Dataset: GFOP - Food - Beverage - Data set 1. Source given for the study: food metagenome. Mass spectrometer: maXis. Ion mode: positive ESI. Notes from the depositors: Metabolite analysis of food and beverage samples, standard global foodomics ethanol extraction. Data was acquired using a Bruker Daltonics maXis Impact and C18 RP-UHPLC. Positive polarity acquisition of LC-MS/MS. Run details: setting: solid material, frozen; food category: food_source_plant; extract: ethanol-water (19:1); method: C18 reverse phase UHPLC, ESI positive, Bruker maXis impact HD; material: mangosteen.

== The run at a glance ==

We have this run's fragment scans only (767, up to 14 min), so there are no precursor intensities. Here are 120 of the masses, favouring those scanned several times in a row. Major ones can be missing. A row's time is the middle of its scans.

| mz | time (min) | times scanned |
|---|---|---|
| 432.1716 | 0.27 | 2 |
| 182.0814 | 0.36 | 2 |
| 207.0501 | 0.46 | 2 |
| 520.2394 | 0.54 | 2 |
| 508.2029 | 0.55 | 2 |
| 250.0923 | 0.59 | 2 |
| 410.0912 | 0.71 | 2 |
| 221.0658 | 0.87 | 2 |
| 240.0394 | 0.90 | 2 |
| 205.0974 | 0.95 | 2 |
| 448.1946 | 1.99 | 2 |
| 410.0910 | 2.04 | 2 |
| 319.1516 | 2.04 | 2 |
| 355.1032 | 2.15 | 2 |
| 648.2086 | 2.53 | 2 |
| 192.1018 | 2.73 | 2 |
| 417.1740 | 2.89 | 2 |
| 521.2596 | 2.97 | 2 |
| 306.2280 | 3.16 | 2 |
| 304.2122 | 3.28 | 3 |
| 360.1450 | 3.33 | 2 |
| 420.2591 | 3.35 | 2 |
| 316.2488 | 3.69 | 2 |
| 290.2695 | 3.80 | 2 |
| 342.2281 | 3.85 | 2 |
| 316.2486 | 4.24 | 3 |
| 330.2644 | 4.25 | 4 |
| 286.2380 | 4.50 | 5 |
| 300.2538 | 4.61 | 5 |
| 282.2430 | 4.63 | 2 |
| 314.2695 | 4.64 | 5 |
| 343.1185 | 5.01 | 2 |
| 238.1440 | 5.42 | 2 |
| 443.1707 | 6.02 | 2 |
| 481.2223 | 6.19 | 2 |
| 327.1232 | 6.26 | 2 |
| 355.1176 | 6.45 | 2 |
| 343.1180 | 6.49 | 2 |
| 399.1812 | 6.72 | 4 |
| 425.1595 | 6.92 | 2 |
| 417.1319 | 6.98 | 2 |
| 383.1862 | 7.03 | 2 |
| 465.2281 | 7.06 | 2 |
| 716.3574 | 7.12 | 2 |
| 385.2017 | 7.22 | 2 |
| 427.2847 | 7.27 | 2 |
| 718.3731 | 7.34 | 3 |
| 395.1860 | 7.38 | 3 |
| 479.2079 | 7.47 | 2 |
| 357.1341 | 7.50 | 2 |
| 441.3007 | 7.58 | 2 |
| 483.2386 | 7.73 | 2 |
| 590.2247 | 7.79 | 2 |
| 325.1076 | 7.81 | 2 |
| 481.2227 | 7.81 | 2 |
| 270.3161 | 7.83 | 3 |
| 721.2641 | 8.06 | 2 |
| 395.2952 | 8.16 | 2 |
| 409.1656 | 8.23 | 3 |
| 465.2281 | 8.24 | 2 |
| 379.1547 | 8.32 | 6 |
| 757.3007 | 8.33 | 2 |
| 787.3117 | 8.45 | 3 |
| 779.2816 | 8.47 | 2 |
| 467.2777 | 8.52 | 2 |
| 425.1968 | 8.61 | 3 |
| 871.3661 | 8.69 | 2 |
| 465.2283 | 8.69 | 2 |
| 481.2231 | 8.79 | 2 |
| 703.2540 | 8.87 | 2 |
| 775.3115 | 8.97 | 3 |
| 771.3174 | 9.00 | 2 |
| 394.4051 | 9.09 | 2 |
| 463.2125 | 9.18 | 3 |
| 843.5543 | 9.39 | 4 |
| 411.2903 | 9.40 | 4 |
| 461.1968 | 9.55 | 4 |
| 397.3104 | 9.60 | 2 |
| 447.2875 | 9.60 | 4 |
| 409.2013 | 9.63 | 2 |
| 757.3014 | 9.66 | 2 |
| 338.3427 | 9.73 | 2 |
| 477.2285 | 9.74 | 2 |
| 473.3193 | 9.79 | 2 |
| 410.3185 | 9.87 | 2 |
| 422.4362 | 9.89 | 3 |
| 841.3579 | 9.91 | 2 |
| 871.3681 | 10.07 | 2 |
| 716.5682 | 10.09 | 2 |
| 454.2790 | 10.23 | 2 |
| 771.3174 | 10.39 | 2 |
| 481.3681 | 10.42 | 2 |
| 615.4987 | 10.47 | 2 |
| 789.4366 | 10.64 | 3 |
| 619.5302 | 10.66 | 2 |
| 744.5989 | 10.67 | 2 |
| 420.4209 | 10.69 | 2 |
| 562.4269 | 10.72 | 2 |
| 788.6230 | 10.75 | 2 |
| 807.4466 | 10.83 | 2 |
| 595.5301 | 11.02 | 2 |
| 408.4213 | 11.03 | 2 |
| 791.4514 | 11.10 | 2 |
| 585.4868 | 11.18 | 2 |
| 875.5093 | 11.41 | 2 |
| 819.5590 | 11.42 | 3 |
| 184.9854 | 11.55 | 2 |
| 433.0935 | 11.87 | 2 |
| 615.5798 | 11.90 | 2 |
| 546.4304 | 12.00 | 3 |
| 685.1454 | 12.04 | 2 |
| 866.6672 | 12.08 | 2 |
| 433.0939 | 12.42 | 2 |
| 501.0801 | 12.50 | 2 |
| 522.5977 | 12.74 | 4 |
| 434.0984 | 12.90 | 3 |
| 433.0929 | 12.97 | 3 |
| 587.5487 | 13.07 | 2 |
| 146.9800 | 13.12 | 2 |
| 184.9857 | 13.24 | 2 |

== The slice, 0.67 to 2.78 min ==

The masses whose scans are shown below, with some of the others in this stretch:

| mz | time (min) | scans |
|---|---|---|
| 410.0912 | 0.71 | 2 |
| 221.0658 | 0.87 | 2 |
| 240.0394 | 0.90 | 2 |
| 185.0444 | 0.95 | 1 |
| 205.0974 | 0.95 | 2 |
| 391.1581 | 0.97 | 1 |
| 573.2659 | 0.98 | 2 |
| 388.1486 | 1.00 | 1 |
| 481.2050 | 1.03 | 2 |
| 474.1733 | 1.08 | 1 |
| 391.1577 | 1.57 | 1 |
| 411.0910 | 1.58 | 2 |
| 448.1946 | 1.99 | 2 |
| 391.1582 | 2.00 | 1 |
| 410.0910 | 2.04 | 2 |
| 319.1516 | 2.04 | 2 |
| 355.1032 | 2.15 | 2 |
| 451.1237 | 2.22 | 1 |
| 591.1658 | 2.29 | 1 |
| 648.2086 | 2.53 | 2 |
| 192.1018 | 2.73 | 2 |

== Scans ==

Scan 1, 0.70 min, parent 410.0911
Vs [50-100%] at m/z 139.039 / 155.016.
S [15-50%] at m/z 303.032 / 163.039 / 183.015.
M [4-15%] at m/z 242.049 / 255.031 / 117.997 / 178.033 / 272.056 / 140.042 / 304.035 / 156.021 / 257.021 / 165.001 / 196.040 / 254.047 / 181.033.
Ion C18H20NO8S+, likely [M+H]+ of C18H19NO8S; structure open. Estimated probability 0.97. Class: Flavonoids.
Assigned peaks:
- 303.032 C15H11O5S+ loss of C3H9NO3
- 255.031 C11H11O5S+ loss of C7H9NO3
- 254.047 C11H12NO4S+ loss of C7H8O4
- 242.049 C10H12NO4S+ loss of C8H8O4
- 181.033 C5H9O7+
- 178.033 C9H8NOS+
- 165.001 C8H5O2S+
- 163.039 C9H7O3+
- 155.016 C7H7O2S+
- 139.039 C7H7O3+

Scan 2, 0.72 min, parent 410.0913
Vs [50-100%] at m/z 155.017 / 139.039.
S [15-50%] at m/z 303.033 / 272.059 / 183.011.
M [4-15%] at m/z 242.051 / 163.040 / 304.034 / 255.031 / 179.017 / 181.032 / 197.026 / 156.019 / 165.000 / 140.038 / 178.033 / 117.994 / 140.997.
Ion C18H20NO8S+, likely [M+H]+ of C18H19NO8S; structure open. Estimated probability 0.98. Class: Flavonoids.
Assigned peaks:
- 303.033 C15H11O5S+ loss of C3H9NO3
- 272.059 C11H14NO5S+ loss of C7H6O3
- 197.026 C9H9O3S+
- 183.011 C8H7O3S+
- 181.032 C9H9O2S+
- 179.017 C9H7O2S+
- 178.033 C9H8NOS+
- 165.000 C8H5O2S+
- 155.017 C7H7O2S+
- 140.038 C3H10NO3S+
- 139.039 C7H7O3+

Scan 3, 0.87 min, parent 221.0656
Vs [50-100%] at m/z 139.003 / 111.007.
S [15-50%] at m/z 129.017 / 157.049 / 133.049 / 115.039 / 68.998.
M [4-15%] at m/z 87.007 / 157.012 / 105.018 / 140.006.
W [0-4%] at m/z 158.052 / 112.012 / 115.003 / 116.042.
Ion C8H13O7+, likely [M+H]+ of C8H12O7; structure open. Estimated probability 1.00. Class: Carboxylic acids and derivatives.
Possible structures for C8H12O7 [M+H]+ (probability):
- 0.40 2-(2-ethoxy-2-oxoethyl)-2-hydroxybutanedioic acid, CCOC(=O)CC(O)(CC(=O)O)C(=O)O
- 0.04 Citronensauredimethylester, COC(=O)CC(O)(CC(=O)OC)C(=O)O
- 0.03 3-ethoxycarbonyl-3-hydroxypentanedioic acid, CCOC(=O)C(O)(CC(=O)O)CC(=O)O
- 0.53 none of these
Assigned peaks:
- 157.012 C6H5O5+
- 133.049 C5H9O4+ loss of C3H4O3
- 129.017 C5H5O4+ loss of C3H8O3
- 115.039 C5H7O3+ loss of C3H6O4
- 111.007 C5H3O3+
- 105.018 C3H5O4+ loss of C5H8O3
- 87.007 C3H3O3+ loss of C5H10O4
- 68.998 C3HO2+ loss of C5H12O5

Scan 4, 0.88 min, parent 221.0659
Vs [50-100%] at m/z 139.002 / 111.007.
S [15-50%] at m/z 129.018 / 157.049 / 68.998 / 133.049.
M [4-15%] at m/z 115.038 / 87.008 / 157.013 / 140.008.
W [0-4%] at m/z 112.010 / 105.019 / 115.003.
Ion C8H13O7+, likely [M+H]+ of C8H12O7; structure open. Estimated probability 1.00. Class: Carboxylic acids and derivatives.
Possible structures for C8H12O7 [M+H]+ (probability):
- 0.40 2-(2-ethoxy-2-oxoethyl)-2-hydroxybutanedioic acid, CCOC(=O)CC(O)(CC(=O)O)C(=O)O
- 0.04 Citronensauredimethylester, COC(=O)CC(O)(CC(=O)OC)C(=O)O
- 0.03 3-ethoxycarbonyl-3-hydroxypentanedioic acid, CCOC(=O)C(O)(CC(=O)O)CC(=O)O
- 0.53 none of these
Assigned peaks:
- 157.049 C7H9O4+ loss of CH2O2 + H2O
- 157.013 C6H5O5+
- 133.049 C5H9O4+ loss of C3H4O3
- 129.018 C5H5O4+ loss of C3H8O3
- 111.007 C5H3O3+
- 87.008 C3H3O3+ loss of C5H10O4
- 68.998 C3HO2+ loss of C5H12O5

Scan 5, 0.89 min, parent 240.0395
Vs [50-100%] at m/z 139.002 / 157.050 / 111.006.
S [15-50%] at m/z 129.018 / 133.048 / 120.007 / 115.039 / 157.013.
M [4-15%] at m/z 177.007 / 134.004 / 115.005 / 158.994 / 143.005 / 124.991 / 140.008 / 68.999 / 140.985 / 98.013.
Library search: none. No formula scored well.

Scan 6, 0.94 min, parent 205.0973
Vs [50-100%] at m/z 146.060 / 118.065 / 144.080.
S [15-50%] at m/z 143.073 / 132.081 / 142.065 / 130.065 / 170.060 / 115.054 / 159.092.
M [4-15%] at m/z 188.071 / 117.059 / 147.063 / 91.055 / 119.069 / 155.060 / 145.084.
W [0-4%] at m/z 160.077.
[M+H]+ of Tryptophan (C11H12N2O2); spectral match. NC(Cc1c[nH]c2ccccc12)C(=O)O. Compound class: Organoheterocyclic compounds / Indoles and derivatives.
Assigned peaks:
- 188.071 C11H10NO2+ loss of NH3
- 170.060 C11H8NO+ loss of H2O + NH3
- 159.092 C10H11N2+ tryptophan immonium
- 146.060 C9H8NO+ loss of C2H5NO
- 144.080 C10H10N+ loss of CH3NO2
- 143.073 C10H9N+•
- 142.065 C10H8N+ loss of CH5NO2
- 132.081 C9H10N+ (*Cc1c[nH]c2ccccc12)
- 130.065 C9H8N+ indolylmethyl (quinolinium)
- 118.065 C8H8N+ (*c1c[nH]c2ccccc12)
- 115.054 C9H7+ loss of C2H6N2O2
- 91.055 C7H7+ loss of C4H6N2O2

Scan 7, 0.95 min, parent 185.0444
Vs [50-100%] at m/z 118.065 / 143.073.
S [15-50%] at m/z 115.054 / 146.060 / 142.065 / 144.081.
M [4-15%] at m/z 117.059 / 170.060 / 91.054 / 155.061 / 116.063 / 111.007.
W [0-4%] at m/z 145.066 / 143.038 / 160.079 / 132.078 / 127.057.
Composition C8H9O5+; not identified further. A better scan would help confirm this. Much of the strong signal is not assigned to this ion.

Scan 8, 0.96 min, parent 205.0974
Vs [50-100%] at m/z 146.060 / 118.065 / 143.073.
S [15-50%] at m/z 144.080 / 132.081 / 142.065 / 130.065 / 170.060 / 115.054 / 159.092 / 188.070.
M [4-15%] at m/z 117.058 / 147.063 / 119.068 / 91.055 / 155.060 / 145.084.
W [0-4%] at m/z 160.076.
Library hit: Tryptophan; C11H12N2O2; [M+H]+; NC(Cc1c[nH]c2ccccc12)C(=O)O. Compound class: Organoheterocyclic compounds > Indoles and derivatives.
Assigned peaks:
- 188.070 C11H10NO2+ loss of NH3
- 170.060 C11H8NO+ loss of H2O + NH3
- 159.092 C10H11N2+ tryptophan immonium
- 146.060 C9H8NO+ loss of C2H5NO
- 144.080 C10H10N+ loss of CH3NO2
- 143.073 C10H9N+•
- 142.065 C10H8N+ loss of CH5NO2
- 132.081 C9H10N+ (*Cc1c[nH]c2ccccc12)
- 130.065 C9H8N+ indolylmethyl (quinolinium)
- 118.065 C8H8N+ (*c1c[nH]c2ccccc12)
- 115.054 C9H7+ loss of C2H6N2O2
- 91.055 C7H7+ loss of C4H6N2O2

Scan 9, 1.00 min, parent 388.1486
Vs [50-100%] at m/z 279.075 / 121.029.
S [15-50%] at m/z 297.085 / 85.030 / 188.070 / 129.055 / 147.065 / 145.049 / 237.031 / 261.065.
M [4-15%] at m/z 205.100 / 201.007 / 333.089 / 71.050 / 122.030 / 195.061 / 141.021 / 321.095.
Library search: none. No formula scored well. Losses from the precursor: C3H9NO2 to 297.085. By mass alone: 129.055 C6H9O3+, 71.050 C4H7O+.

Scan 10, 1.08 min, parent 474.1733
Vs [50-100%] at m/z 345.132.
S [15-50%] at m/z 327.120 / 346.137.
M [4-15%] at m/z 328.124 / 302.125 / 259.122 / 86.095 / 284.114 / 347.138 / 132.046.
[M+H]+ of C20H23N7O7, probably Folinic acid, Nc1nc(=O)c2c([nH]1)NCC(CNc1ccc(C(=O)NC(CCC(=O)O)C(=O)O)cc1)N2C=O. Estimated probability 0.75. Class: Carboxylic acids and derivatives.
Possible structures for C20H23N7O7 [M+H]+ (probability):
- 0.75 Folinic acid, Nc1nc(=O)c2c([nH]1)NCC(CNc1ccc(C(=O)NC(CCC(=O)O)C(=O)O)cc1)N2C=O
- 0.05 CN1C(=O)c2nc(N)nc(=O)n2CC1CNc1ccc(C(=O)NC(CCC(=O)O)C(=O)O)cc1
- 0.03 10-Formyltetrahydrofolate, Nc1nc2c(c(=O)[nH]1)NC(CN(C=O)c1ccc(C(=O)NC(CCC(=O)O)C(=O)O)cc1)CN2
- 0.17 none of these
Assigned peaks:
- 302.125 C14H16N5O3+ loss of C6H8N2O4
- 284.114 C14H14N5O2+ loss of C6H10N2O5

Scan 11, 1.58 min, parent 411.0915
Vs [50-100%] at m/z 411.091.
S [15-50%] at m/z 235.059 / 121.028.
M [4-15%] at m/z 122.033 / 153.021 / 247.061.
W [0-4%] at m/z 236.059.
Tentative composition C16H20NaO11+. Estimated probability 0.81.
Assigned peaks:
- 411.091 C16H20NaO11+ precursor
- 247.061 C13H11O5+
- 235.059 C10H12NaO5+ loss of C6H8O6
- 121.028 C7H5O2+

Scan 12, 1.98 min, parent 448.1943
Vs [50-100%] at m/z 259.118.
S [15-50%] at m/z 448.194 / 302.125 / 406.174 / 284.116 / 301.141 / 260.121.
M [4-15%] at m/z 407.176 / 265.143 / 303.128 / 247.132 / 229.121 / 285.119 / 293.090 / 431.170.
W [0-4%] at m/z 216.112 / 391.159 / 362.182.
[M+H]+ of C19H25N7O6; best candidate, uncertain: NC1=NC2NCC(CNc3ccc(C(=O)NC(CCC(=O)O)C(=O)O)cc3)NC2C(=O)N1. Estimated probability 0.56. Class: Carboxylic acids and derivatives.
Possible structures for C19H25N7O6 [M+H]+ (probability):
- 0.56 NC1=NC2NCC(CNc3ccc(C(=O)NC(CCC(=O)O)C(=O)O)cc3)NC2C(=O)N1
- 0.44 none of these
Assigned peaks:
- 448.194 C19H26N7O6+ precursor
- 406.174 C18H24N5O6+ loss of CH2N2
- 302.125 C14H16N5O3+ loss of C5H10N2O3
- 284.116 C16H16N2O3+•

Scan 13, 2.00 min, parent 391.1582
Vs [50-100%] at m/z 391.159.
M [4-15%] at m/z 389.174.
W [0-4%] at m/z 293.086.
Tentative composition C15H28NaO10+. This ion alone may not settle the call.

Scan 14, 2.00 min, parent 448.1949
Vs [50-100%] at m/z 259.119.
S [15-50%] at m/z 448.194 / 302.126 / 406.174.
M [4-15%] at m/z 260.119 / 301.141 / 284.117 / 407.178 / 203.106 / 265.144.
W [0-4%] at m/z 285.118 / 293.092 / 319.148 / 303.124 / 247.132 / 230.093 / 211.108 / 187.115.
[M+H]+ of C19H25N7O6; best candidate, uncertain: NC1=NC2NCC(CNc3ccc(C(=O)NC(CCC(=O)O)C(=O)O)cc3)NC2C(=O)N1. Estimated probability 0.57. Class: Carboxylic acids and derivatives.
Possible structures for C19H25N7O6 [M+H]+ (probability):
- 0.57 NC1=NC2NCC(CNc3ccc(C(=O)NC(CCC(=O)O)C(=O)O)cc3)NC2C(=O)N1
- 0.43 none of these
Assigned peaks:
- 448.194 C19H26N7O6+ precursor
- 406.174 C18H24N5O6+ loss of CH2N2
- 301.141 C14H17N6O2+ loss of C5H9NO4
- 259.119 C13H15N4O2+ loss of C6H11N3O4
- 203.106 C13H15O2+

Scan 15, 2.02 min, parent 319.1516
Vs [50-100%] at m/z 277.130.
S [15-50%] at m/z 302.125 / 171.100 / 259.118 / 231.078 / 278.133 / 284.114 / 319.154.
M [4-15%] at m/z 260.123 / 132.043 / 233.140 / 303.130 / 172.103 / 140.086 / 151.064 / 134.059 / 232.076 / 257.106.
Tentative composition C14H19N6O3+. Estimated probability 0.77.
Assigned peaks:
- 319.154 C14H19N6O3+ precursor
- 302.125 C14H16N5O3+ loss of NH3
- 284.114 C14H14N5O2+ loss of H2O + NH3
- 277.130 C13H17N4O3+ loss of CH2N2
- 259.118 C13H15N4O2+ loss of CH4N2O
- 233.140 C12H17N4O+ loss of C2H2N2O2
- 132.043 C6H4N4+•

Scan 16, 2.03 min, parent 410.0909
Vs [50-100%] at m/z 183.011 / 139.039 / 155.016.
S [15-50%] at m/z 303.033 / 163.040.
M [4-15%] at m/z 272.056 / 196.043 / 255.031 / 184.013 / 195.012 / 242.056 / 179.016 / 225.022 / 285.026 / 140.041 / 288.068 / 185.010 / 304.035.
Ion C18H20NO8S+, likely [M+H]+ of C18H19NO8S; structure open. Estimated probability 0.98. Class: Flavonoids.
Assigned peaks:
- 303.033 C15H11O5S+ loss of C3H9NO3
- 288.068 C15H14NO3S+ loss of C3H6O5
- 272.056 C14H10NO5+ loss of C4H10O3S
- 255.031 C11H11O5S+ loss of C7H9NO3
- 225.022 C10H9O4S+ loss of C8H11NO4
- 196.043 C9H10NO2S+
- 183.011 C8H7O3S+
- 179.016 C9H7O2S+
- 163.040 C9H7O3+
- 155.016 C7H7O2S+
- 139.039 C7H7O3+

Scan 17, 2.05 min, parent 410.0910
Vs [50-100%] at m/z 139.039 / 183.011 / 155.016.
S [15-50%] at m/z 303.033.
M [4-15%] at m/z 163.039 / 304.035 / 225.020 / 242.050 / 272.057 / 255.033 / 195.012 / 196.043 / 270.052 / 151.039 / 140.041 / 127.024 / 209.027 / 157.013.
Ion C18H20NO8S+, likely [M+H]+ of C18H19NO8S; structure open. Estimated probability 0.98. Class: Flavonoids.
Assigned peaks:
- 303.033 C15H11O5S+ loss of C3H9NO3
- 255.033 C11H11O5S+ loss of C7H9NO3
- 209.027 C10H9O3S+
- 196.043 C9H10NO2S+
- 183.011 C8H7O3S+
- 163.039 C9H7O3+
- 157.013 C6H5O5+
- 155.016 C7H7O2S+
- 151.039 C8H7O3+
- 139.039 C7H7O3+

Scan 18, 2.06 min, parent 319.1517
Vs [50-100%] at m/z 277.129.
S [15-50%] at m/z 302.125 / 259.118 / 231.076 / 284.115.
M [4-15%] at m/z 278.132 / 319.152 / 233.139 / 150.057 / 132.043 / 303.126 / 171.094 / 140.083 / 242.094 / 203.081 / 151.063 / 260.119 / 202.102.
Tentative composition C14H19N6O3+. Estimated probability 0.77.
Assigned peaks:
- 319.152 C14H19N6O3+ precursor
- 302.125 C14H16N5O3+ loss of NH3
- 284.115 C14H14N5O2+ loss of H2O + NH3
- 277.129 C13H17N4O3+ loss of CH2N2
- 233.139 C12H17N4O+ loss of C2H2N2O2
- 231.076 C12H11N2O3+ loss of C2H8N4
- 203.081 C11H11N2O2+ loss of C3H8N4O
- 140.083 C6H10N3O+ loss of C8H9N3O2

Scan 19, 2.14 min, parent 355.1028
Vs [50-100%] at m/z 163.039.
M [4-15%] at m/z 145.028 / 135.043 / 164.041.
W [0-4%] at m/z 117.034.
Chlorogenic Acid, C16H18O9, [M+H]+, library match (level 2). SMILES O=C(C=Cc1ccc(O)c(O)c1)OC1CC(O)(C(=O)O)CC(O)C1O The spectrum does not separate it from Cryptochlorogenic acid (O=C(C=Cc1ccc(O)c(O)c1)OC1C(O)CC(O)(C(=O)O)CC1O). Class: Organic oxygen compounds / Organooxygen compounds.
Assigned peaks:
- 163.039 C9H7O3+ loss of C7H12O6
- 145.028 C9H5O2+
- 135.043 C8H7O2+
- 117.034 C8H5O+

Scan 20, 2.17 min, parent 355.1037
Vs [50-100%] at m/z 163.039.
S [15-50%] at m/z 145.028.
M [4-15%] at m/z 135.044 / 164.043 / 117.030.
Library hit: Chlorogenic Acid; C16H18O9; [M+H]+; O(C(=O)C=Cc1ccc(O)c(O)c1)C1CC(O)(C(=O)O)CC(O)C1O. Ambiguous: Cryptochlorogenic acid (O=C(C=Cc1ccc(O)c(O)c1)OC1C(O)CC(O)(C(=O)O)CC1O) fits too. Belongs to Organic oxygen compounds / Organooxygen compounds.
Assigned peaks:
- 163.039 C9H7O3+ loss of C7H12O6
- 145.028 C9H5O2+
- 135.044 C8H7O2+

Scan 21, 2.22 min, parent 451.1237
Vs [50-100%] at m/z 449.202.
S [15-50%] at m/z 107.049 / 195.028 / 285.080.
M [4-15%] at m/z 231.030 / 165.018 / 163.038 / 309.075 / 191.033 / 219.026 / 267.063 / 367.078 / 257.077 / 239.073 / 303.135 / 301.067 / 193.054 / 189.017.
Composition C21H23O11+; not identified further.

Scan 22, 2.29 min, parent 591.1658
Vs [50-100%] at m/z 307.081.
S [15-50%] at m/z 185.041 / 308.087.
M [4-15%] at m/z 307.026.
Composition C26H32NaO14+; not identified further. Estimated probability 0.96.
Assigned peaks:
- 307.081 C15H15O7+
- 185.041 C6H10NaO5+

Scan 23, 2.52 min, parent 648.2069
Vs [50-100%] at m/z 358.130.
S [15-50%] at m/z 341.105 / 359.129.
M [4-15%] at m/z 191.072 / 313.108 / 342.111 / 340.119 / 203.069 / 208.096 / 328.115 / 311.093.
Ion C34H34NO12+, likely [M+H]+ of C34H33NO12; structure open. Estimated probability 0.71.
Assigned peaks:
- 359.129 C23H19O4+
- 358.130 C19H20NO6+
- 342.111 C22H16NO3+
- 341.105 C22H15NO3+•
- 340.119 C19H18NO5+
- 313.108 C18H17O5+
- 208.096 C11H14NO3+

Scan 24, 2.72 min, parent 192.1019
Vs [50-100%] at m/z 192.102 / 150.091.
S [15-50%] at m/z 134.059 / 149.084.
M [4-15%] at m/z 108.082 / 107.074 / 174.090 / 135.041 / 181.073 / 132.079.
Composition C11H14NO2+; not identified further. Estimated probability 1.00. Class: Pyridines and derivatives.
Assigned peaks:
- 192.102 C11H14NO2+ precursor
- 150.091 C9H12NO+ loss of C2H2O
- 149.084 C9H11NO+•
- 134.059 C8H8NO+ loss of C3H6O
- 107.074 C7H9N+•

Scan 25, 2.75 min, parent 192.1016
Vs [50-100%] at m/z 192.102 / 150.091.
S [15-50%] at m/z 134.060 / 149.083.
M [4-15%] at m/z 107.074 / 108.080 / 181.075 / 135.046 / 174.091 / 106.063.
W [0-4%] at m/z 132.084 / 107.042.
Composition C11H14NO2+; not identified further. Estimated probability 1.00. Class: Pyridines and derivatives.
Assigned peaks:
- 192.102 C11H14NO2+ precursor
- 174.091 C11H12NO+ loss of H2O
- 150.091 C9H12NO+ loss of C2H2O
- 149.083 C9H11NO+•
- 134.060 C8H8NO+ loss of C3H6O
- 108.080 C7H10N+ loss of C4H4O2

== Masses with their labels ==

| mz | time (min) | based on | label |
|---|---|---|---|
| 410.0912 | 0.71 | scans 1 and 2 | probably C18H19NO8S [M+H]+ |
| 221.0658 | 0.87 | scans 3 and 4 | probably C8H12O7 [M+H]+ |
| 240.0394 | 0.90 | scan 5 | unknown |
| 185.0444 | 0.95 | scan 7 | probably C8H9O5+ (the spectrum may be mixed) |
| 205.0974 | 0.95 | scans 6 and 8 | putatively Tryptophan, C11H12N2O2 [M+H]+ |
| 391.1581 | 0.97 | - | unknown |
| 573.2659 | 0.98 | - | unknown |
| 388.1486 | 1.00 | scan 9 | unknown |
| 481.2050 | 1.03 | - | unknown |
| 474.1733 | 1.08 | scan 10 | likely Folinic acid, C20H23N7O7 [M+H]+ |
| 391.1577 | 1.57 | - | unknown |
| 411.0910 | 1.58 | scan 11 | tentatively C16H20NaO11+ |
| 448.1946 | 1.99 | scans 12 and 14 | tentatively NC1=NC2NCC(CNc3ccc(C(=O)NC(CCC(=O)O)C(=O)O)cc3)NC2C(=O)N1, C19H25N7O6 [M+H]+ |
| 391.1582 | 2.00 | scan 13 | tentatively C15H28NaO10+ |
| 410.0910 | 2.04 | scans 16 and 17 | probably C18H19NO8S [M+H]+ |
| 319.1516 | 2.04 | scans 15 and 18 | tentatively C14H19N6O3+ |
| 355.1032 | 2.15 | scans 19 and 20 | putatively Chlorogenic Acid or an isomer, C16H18O9 [M+H]+ |
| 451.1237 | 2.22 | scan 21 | probably C21H23O11+ |
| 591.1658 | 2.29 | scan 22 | C26H32NaO14+ |
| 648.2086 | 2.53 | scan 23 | probably C34H33NO12 [M+H]+ |
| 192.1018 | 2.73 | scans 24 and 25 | C11H14NO2+ |